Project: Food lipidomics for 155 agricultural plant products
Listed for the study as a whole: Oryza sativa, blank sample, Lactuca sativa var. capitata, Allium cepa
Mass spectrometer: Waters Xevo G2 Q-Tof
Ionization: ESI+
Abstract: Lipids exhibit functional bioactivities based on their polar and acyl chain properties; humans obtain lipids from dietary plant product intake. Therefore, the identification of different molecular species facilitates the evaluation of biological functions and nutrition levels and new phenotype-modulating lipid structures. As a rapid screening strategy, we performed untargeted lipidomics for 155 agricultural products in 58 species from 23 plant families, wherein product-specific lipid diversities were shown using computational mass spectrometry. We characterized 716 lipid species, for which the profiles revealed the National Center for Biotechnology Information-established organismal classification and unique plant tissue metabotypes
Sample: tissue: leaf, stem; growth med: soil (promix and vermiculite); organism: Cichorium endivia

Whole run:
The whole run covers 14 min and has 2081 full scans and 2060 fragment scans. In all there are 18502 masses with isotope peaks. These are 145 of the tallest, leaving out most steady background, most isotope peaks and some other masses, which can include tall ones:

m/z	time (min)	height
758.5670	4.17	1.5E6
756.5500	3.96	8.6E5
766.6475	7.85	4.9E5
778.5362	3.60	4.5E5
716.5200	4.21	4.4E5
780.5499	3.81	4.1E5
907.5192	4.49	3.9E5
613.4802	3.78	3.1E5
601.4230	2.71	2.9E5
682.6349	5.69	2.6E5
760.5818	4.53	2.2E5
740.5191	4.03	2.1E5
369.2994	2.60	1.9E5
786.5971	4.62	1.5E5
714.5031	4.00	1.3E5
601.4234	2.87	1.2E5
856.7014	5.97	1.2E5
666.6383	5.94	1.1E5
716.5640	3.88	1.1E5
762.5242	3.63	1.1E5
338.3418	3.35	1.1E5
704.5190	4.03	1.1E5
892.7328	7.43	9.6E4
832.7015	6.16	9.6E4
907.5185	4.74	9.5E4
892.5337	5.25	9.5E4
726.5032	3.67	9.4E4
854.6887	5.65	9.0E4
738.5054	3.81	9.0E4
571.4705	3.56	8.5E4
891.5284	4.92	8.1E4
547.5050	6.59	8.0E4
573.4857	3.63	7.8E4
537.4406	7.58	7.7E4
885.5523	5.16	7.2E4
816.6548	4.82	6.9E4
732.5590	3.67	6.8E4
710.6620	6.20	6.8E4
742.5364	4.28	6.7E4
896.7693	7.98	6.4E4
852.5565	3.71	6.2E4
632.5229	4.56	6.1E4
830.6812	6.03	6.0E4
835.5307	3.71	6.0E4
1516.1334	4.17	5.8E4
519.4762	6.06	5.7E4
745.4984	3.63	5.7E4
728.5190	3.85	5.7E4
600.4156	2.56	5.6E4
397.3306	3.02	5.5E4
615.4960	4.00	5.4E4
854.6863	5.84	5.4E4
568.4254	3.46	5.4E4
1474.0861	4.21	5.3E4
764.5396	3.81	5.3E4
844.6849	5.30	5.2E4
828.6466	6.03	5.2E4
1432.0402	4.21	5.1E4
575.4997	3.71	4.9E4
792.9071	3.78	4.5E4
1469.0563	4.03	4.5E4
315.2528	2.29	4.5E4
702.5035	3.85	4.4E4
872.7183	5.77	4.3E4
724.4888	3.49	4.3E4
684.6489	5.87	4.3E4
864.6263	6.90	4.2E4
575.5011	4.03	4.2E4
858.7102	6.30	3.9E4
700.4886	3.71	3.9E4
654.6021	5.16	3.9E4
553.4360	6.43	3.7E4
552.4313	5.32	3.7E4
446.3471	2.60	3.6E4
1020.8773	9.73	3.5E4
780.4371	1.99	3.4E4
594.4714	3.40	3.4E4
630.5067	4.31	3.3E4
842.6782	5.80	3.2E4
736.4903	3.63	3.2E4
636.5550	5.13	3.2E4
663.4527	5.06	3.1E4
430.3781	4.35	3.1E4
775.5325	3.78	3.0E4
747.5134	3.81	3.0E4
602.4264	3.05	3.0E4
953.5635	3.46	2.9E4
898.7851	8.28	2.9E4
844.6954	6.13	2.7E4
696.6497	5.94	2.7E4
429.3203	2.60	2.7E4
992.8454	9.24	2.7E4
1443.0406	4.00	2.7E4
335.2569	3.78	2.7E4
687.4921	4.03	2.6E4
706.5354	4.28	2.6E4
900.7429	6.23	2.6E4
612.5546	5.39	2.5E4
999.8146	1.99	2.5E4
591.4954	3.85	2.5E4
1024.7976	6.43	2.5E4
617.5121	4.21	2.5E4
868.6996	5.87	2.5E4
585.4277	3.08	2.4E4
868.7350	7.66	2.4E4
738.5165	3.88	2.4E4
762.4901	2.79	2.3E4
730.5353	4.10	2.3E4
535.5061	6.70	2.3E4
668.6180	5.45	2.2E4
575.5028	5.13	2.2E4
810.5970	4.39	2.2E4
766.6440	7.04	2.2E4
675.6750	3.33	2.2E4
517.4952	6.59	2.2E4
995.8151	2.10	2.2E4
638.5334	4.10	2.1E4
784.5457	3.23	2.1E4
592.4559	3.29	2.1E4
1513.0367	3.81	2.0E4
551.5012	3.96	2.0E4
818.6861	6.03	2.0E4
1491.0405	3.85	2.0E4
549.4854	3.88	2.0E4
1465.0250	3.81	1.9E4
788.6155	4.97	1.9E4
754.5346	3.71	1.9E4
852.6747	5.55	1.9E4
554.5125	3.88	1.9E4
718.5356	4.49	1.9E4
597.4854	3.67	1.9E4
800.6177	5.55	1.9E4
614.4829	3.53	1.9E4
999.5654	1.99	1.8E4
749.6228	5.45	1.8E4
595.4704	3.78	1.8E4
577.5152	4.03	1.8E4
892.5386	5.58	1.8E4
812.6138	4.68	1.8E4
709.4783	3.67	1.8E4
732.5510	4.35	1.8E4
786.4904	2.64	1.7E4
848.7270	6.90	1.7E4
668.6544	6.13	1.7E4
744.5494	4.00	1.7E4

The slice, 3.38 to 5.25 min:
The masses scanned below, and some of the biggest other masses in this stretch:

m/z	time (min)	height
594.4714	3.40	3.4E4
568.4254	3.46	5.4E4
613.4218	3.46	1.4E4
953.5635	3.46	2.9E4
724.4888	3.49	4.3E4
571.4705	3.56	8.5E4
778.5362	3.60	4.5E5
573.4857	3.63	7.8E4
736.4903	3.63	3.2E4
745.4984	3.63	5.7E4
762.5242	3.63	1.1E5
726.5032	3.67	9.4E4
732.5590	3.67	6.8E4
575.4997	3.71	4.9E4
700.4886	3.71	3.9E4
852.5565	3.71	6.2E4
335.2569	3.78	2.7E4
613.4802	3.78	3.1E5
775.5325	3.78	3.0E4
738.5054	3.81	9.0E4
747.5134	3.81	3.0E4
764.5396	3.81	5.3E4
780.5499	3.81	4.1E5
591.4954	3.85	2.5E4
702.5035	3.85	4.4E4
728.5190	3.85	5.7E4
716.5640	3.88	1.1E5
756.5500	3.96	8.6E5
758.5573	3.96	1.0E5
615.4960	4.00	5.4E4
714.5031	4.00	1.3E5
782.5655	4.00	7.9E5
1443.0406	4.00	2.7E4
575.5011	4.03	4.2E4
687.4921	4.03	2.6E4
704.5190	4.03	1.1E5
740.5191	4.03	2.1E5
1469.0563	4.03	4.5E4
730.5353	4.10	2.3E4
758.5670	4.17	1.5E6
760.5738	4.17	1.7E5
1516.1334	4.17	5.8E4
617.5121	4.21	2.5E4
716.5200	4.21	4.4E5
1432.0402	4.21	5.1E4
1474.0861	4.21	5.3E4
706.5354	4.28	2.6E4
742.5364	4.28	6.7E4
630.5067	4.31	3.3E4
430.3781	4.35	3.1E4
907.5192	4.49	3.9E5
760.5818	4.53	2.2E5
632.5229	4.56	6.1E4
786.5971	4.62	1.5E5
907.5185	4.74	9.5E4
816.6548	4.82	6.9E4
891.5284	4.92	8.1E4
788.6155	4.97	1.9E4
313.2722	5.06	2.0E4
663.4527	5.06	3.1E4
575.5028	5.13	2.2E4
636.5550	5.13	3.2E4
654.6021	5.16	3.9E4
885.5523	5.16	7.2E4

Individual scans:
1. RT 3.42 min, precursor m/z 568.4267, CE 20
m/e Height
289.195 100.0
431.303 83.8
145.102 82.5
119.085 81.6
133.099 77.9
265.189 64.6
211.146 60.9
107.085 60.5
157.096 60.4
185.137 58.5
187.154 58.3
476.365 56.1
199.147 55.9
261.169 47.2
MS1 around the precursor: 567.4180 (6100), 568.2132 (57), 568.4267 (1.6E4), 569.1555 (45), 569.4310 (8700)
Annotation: Ion formula probably C40H55O2+. The selected precursor is its M+1 isotope peak.

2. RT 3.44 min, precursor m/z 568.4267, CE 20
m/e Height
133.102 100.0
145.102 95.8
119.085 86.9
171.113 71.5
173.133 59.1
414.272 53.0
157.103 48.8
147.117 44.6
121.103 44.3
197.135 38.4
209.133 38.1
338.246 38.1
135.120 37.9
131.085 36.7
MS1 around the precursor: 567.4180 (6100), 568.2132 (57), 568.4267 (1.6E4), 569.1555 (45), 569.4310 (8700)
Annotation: Ion formula probably C40H55O2+. The selected precursor is its M+1 isotope peak.

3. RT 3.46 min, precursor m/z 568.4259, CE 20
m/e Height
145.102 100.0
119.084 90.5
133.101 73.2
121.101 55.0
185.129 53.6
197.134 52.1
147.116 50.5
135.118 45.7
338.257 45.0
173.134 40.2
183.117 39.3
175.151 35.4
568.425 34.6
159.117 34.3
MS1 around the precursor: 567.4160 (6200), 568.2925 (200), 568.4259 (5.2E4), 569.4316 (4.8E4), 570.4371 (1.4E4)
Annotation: Ion formula probably C40H55O2+. The selected precursor is its M+1 isotope peak. Estimated probability 0.71.

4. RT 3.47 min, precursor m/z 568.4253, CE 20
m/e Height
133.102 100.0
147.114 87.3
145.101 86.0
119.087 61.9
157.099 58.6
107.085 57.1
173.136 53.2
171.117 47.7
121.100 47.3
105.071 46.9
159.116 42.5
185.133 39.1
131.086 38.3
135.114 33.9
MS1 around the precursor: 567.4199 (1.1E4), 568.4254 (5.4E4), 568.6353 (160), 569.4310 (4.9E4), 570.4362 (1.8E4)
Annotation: Ion formula probably C40H55O2+. The selected precursor is its M+1 isotope peak. Estimated probability 0.83.

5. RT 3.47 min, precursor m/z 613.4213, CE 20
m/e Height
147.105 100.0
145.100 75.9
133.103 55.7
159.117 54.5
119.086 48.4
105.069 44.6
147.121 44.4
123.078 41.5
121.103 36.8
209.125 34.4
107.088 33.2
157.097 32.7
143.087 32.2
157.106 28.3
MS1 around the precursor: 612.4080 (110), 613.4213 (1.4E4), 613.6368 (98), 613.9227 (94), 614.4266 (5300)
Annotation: Ion formula probably C41H57O4+. A better scan would help confirm this. Some main peaks are unassigned, so the spectrum may be mixed.

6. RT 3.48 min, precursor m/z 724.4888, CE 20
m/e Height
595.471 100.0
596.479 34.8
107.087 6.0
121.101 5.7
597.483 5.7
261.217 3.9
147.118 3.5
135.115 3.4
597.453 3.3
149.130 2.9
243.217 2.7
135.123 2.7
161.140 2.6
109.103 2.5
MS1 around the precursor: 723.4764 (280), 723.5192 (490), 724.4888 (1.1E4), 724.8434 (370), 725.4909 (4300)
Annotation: Composition C40H71NO8P+; not identified further.

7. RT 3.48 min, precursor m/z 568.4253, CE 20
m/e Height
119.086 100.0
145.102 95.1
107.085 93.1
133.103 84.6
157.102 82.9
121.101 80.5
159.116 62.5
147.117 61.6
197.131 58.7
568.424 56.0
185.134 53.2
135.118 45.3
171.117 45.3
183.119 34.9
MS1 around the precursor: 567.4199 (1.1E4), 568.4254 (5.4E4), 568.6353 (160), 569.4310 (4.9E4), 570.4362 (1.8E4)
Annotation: Ion formula probably C40H55O2+. The selected precursor is its M+1 isotope peak. Estimated probability 0.80.

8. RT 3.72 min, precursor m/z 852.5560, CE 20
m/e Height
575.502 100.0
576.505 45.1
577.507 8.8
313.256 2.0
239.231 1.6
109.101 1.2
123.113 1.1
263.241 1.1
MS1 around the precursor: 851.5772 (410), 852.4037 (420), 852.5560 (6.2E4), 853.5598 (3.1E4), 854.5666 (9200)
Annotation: phosphatidylinositol; PI 34:2; C43H79O13P; [M+NH4]+.

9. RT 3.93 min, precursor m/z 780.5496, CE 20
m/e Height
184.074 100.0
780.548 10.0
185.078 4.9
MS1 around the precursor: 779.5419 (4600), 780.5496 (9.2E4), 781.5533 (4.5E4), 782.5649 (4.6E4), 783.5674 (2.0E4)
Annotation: Ion C44H79NO8P+, likely [M+H]+ of C44H78NO8P; structure open. Estimated probability 0.90. Class: Glycerophospholipids. A better scan would help confirm this.
Annotated peaks: 184.074 = C5H15NO4P+; 780.548 = C44H79NO8P+ precursor

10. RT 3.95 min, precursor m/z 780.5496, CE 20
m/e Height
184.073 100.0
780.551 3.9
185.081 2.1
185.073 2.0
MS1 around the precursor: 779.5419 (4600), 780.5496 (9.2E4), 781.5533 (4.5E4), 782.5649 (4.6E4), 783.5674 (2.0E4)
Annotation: Ion C44H79NO8P+, likely [M+H]+ of C44H78NO8P; structure open. Estimated probability 0.81.
Annotated peaks: 184.073 = C5H15NO4P+; 780.551 = C44H79NO8P+ precursor

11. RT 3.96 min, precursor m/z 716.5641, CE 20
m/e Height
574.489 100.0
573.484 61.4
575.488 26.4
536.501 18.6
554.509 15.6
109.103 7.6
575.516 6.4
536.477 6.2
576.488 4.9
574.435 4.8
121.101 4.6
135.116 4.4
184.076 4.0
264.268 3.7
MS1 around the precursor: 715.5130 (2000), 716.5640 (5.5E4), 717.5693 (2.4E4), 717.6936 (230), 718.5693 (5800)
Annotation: Ion formula probably C40H78NO9+. A better scan would help confirm this. Estimated probability 0.89.
Annotated peaks: 109.103 = C8H13+; 121.101 = C9H13+; 135.116 = C10H15+; 184.076 = C12H10NO+; 536.477 = C37H62NO+; 536.501 = C34H66NO3+; 554.509 = C34H68NO4+; 573.484 = C37H65O4+; 574.435 = C31H60NO8+; 575.488 = C33H67O7+; 576.488 = C32H66NO7+

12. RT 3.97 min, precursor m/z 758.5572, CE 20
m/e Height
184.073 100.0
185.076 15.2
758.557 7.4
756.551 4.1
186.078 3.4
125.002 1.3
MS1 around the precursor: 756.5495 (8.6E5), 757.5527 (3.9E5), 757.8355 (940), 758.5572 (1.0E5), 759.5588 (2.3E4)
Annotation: Probably PC 34:3, C42H78NO8P, as [M+H]+. The selected precursor is its M+2 isotope peak. Estimated probability 0.82.

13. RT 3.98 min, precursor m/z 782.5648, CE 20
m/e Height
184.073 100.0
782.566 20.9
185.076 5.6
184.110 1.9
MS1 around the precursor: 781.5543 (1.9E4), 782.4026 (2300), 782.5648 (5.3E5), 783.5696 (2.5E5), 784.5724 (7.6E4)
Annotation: Ion C44H81NO8P+, likely [M+H]+ of C44H80NO8P; structure open. Estimated probability 0.81. Class: Glycerophospholipids.
Annotated peaks: 184.073 = C5H15NO4P+; 782.566 = C44H81NO8P+ precursor

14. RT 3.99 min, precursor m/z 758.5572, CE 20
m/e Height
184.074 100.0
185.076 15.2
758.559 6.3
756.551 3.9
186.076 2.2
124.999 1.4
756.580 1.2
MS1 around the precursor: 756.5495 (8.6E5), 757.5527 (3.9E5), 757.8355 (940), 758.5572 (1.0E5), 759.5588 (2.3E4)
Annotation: Probably PC 34:3, C42H78NO8P, as [M+H]+. The selected precursor is its M+2 isotope peak. Estimated probability 0.82.

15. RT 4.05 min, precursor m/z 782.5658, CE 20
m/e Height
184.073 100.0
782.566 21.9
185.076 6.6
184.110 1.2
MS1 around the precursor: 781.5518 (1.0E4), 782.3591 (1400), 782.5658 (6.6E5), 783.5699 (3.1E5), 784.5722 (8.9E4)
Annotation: Ion C44H81NO8P+, likely [M+H]+ of C44H80NO8P; structure open. Estimated probability 0.81.
Annotated peaks: 184.073 = C5H15NO4P+; 782.566 = C44H81NO8P+ precursor

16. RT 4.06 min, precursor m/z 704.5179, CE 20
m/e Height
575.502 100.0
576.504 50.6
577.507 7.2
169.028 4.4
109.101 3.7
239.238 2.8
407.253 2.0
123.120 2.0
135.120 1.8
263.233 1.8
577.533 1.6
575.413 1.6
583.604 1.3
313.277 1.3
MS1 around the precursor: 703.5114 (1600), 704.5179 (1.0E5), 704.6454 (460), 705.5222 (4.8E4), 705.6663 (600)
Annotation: Tentatively CCCCCC=CCC=CCCCCCCCC(=O)OC(COC(=O)CCCCCCCCCCCCCCC)COP(=O)(O)OC or a related isomer (C38H71O8P, [M+NH4]+). Estimated probability 0.51.
Annotated peaks: 575.502 = C37H67O4+

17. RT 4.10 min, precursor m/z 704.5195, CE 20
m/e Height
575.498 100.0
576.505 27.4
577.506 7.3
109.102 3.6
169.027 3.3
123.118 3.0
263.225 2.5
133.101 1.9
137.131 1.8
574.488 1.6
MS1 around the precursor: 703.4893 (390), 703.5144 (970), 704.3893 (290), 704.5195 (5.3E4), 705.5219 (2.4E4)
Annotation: Tentatively CCCCCC=CCC=CCCCCCCCC(=O)OC(COC(=O)CCCCCCCCCCCCCCC)COP(=O)(O)OC or a related isomer (C38H71O8P, [M+NH4]+). Estimated probability 0.51.

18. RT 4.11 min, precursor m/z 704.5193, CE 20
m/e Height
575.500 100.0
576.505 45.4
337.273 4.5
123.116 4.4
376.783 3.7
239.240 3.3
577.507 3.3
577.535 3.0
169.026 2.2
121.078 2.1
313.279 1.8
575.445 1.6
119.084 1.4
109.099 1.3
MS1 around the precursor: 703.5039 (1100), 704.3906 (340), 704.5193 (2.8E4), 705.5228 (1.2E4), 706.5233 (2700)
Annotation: Tentatively CCCCCC=CCC=CCCCCCCCC(=O)OC(COC(=O)CCCCCCCCCCCCCCC)COP(=O)(O)OC or a related isomer (C38H71O8P, [M+NH4]+). Estimated probability 0.51. Class: Glycerophospholipids.
Annotated peaks: 123.116 = C9H15+; 337.273 = C21H37O3+

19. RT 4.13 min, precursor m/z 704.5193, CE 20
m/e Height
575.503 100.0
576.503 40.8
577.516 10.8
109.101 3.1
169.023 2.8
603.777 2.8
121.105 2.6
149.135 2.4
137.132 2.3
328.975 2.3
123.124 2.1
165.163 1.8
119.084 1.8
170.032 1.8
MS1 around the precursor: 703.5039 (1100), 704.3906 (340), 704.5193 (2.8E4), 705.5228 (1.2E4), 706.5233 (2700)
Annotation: Tentatively CCCCCC=CCC=CCCCCCCCC(=O)OC(COC(=O)CCCCCCCCCCCCCCC)COP(=O)(O)OC or a related isomer (C38H71O8P, [M+NH4]+). Estimated probability 0.50. Class: Glycerophospholipids.
Annotated peaks: 575.503 = C37H67O4+

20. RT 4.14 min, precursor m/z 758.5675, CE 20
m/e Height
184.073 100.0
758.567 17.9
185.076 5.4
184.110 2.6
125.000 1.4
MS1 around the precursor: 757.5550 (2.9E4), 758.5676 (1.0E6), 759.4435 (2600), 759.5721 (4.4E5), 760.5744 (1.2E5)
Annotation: Tentatively the lipid PC 34:2 (C42H80NO8P, [M+H]+). Estimated probability 0.54.
Annotated peaks: 184.073 = C5H15NO4P+; 758.567 = C42H81NO8P+ precursor

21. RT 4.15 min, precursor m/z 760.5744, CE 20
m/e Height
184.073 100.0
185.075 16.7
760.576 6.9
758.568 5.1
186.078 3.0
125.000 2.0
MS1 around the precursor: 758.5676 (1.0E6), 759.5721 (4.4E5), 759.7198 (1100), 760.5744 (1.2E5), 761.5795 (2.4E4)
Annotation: Probably PC 34:2, C42H80NO8P, as [M+H]+. The selected precursor is its M+2 isotope peak. Estimated probability 0.75.

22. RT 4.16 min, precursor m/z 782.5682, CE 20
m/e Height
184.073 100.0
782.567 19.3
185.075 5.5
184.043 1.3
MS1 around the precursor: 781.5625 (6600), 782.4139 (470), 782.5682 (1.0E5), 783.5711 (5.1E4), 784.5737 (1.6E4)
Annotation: Ion C44H81NO8P+, likely [M+H]+ of C44H80NO8P; structure open. Estimated probability 0.81. Class: Glycerophospholipids.
Annotated peaks: 184.073 = C5H15NO4P+; 782.567 = C44H81NO8P+ precursor

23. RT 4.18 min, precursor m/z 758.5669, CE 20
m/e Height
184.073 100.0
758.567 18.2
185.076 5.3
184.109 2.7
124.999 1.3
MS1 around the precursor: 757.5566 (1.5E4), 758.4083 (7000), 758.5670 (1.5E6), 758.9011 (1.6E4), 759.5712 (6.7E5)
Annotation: Tentatively the lipid PC 34:2 (C42H80NO8P, [M+H]+). Estimated probability 0.54.
Annotated peaks: 184.073 = C5H15NO4P+; 758.567 = C42H81NO8P+ precursor

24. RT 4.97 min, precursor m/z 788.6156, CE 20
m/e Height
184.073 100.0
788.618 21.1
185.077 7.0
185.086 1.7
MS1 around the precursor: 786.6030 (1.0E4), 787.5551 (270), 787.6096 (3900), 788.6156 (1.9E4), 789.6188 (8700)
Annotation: Probably PC 36:1, C44H86NO8P, as [M+H]+. Estimated probability 0.86.
Annotated peaks: 184.073 = C5H15NO4P+; 788.618 = C44H87NO8P+ precursor

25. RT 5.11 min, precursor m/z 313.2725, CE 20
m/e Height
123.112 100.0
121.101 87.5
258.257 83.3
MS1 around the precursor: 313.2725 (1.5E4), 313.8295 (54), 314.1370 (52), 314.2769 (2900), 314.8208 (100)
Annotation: Composition C19H37O3+; not identified further. May be an in-source fragment. Estimated probability 0.92.
Annotated peaks: 121.101 = C9H13+

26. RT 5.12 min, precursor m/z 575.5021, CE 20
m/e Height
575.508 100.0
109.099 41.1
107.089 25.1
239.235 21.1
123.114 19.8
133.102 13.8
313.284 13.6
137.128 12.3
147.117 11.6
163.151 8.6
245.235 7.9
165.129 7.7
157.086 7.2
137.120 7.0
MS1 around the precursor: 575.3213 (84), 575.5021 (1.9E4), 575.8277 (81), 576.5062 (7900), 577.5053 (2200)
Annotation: Ion formula probably C37H67O4+. A better scan would help confirm this.

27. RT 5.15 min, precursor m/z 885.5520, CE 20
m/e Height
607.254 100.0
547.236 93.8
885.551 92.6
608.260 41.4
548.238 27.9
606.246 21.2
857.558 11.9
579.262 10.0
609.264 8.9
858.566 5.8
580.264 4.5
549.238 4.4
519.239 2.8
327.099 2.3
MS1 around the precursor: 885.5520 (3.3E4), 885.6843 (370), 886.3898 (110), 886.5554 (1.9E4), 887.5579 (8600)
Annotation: Ion C55H73N4O6+, likely [M+H]+ of C55H72N4O6; structure open. Estimated probability 0.90. Class: Tetrapyrroles and derivatives.
Annotated peaks: 547.236 = C33H31N4O4+; 549.238 = C34H33N2O5+; 579.262 = C34H35N4O5+; 607.254 = C35H35N4O6+; 857.558 = C54H73N4O5+ (CO lost); 885.551 = C55H73N4O6+ precursor

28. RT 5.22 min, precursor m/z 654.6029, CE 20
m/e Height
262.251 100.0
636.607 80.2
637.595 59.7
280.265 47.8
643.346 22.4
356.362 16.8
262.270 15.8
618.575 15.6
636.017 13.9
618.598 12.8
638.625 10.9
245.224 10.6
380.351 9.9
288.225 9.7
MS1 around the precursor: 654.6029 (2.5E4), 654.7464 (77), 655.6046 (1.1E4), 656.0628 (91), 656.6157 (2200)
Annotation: Ion formula probably C40H80NO5+. A better scan would help confirm this. Estimated probability 0.81.
Annotated peaks: 245.224 = C18H29+; 262.251 = C18H32N+; 280.265 = C18H34NO+; 380.351 = C24H46NO2+

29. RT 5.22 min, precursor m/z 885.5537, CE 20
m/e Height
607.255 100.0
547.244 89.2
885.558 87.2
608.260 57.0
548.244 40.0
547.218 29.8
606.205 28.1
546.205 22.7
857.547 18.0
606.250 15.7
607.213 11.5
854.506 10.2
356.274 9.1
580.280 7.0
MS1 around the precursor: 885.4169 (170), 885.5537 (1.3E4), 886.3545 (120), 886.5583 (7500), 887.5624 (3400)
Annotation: Ion C55H73N4O6+, likely [M+H]+ of C55H72N4O6; structure open. A better scan would help confirm this. Estimated probability 0.84.
Annotated peaks: 546.205 = C33H28N3O5+; 547.244 = C36H35O5+; 548.244 = C35H34NO5+; 607.255 = C35H35N4O6+; 854.506 = C54H68N3O6+ (CH5N lost); 885.558 = C55H73N4O6+ precursor

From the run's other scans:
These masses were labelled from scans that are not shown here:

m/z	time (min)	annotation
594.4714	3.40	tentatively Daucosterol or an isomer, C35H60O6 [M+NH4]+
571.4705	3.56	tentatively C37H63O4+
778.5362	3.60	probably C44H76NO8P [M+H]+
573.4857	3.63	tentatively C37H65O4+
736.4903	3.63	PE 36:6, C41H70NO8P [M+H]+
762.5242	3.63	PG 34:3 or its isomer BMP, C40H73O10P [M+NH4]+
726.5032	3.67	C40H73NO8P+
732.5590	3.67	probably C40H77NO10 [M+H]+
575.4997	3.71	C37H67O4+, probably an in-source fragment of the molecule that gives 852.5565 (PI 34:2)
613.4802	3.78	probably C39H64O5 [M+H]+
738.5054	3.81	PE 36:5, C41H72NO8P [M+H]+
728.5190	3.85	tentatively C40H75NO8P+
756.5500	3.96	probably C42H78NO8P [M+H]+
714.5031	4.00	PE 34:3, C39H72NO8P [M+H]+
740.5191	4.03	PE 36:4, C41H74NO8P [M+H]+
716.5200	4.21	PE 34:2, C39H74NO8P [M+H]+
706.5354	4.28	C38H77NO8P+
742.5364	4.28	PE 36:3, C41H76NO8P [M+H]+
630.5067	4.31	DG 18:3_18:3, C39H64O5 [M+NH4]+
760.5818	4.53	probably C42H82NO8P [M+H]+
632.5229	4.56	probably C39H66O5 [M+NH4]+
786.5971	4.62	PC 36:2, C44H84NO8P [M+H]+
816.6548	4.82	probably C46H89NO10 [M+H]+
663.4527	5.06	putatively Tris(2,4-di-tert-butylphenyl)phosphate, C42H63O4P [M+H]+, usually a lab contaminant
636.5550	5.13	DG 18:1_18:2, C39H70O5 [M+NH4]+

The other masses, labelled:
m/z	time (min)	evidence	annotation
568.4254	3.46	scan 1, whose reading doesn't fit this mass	unknown
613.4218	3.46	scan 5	tentatively C41H57O4+ (the spectrum may be mixed)
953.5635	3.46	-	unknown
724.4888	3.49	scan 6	probably C40H71NO8P+
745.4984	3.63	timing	probably [M+H]+ of the molecule that gives 762.5242 (PG 34:3 or its isomer BMP)
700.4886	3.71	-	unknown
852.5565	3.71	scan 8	PI 34:2, C43H79O13P [M+NH4]+
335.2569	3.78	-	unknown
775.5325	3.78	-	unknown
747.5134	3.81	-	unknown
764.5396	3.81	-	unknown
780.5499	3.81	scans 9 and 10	probably C44H78NO8P [M+H]+
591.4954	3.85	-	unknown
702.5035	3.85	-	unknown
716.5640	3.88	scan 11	tentatively C40H78NO9+
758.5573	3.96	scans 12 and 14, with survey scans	probably an isotope peak of 756.5500
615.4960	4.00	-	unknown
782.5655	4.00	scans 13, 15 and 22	probably C44H80NO8P [M+H]+
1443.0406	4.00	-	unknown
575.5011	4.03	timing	probably an in-source fragment of the molecule that gives 704.5190 (C38H71O8P)
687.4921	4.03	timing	probably [M+H]+ of the molecule that gives 704.5190 (C38H71O8P)
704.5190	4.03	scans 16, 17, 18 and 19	tentatively CCCCCC=CCC=CCCCCCCCC(=O)OC(COC(=O)CCCCCCCCCCCCCCC)COP(=O)(O)OC or an isomer, C38H71O8P [M+NH4]+
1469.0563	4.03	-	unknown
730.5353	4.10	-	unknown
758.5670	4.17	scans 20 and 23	tentatively PC 34:2, C42H80NO8P [M+H]+
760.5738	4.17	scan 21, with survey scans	probably an isotope peak of 758.5670
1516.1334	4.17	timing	probably [2M+H]+ of the molecule that gives 758.5670 (tentatively PC 34:2)
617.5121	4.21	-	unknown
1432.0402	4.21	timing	probably [2M+H]+ of the molecule that gives 716.5200 (PE 34:2)
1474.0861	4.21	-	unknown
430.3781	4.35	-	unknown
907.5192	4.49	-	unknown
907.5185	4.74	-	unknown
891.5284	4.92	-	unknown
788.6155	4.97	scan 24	likely PC 36:1, C44H86NO8P [M+H]+
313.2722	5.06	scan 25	probably C19H37O3+
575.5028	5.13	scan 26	tentatively C37H67O4+
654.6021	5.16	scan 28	tentatively C40H80NO5+
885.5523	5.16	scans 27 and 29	probably C55H72N4O6 [M+H]+

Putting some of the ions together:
- At 3.63 min, 2 masses probably come from one molecule, PG 34:3 or its isomer BMP (C40H73O10P): 762.5242 [M+NH4]+ and 745.4984 [M+H]+.
- At 3.71 min, 2 masses probably come from one molecule, PI 34:2 (C43H79O13P): 852.5565 [M+NH4]+ and 575.4997 fragment.
- At 4.03 min, 3 masses probably come from one molecule, tentatively CCCCCC=CCC=CCCCCCCCC(=O)OC(COC(=O)CCCCCCCCCCCCCCC)COP(=O)(O)OC or an isomer (C38H71O8P): 704.5190 [M+NH4]+, 687.4921 [M+H]+ and 575.5011 fragment.
- At 4.17 min, 2 masses probably come from one molecule, tentatively PC 34:2 (C42H80NO8P): 758.5670 [M+H]+ and 1516.1334 [2M+H]+.
- At 4.21 min, 2 masses probably come from one molecule, PE 34:2 (C39H74NO8P): 716.5200 [M+H]+ and 1432.0402 [2M+H]+.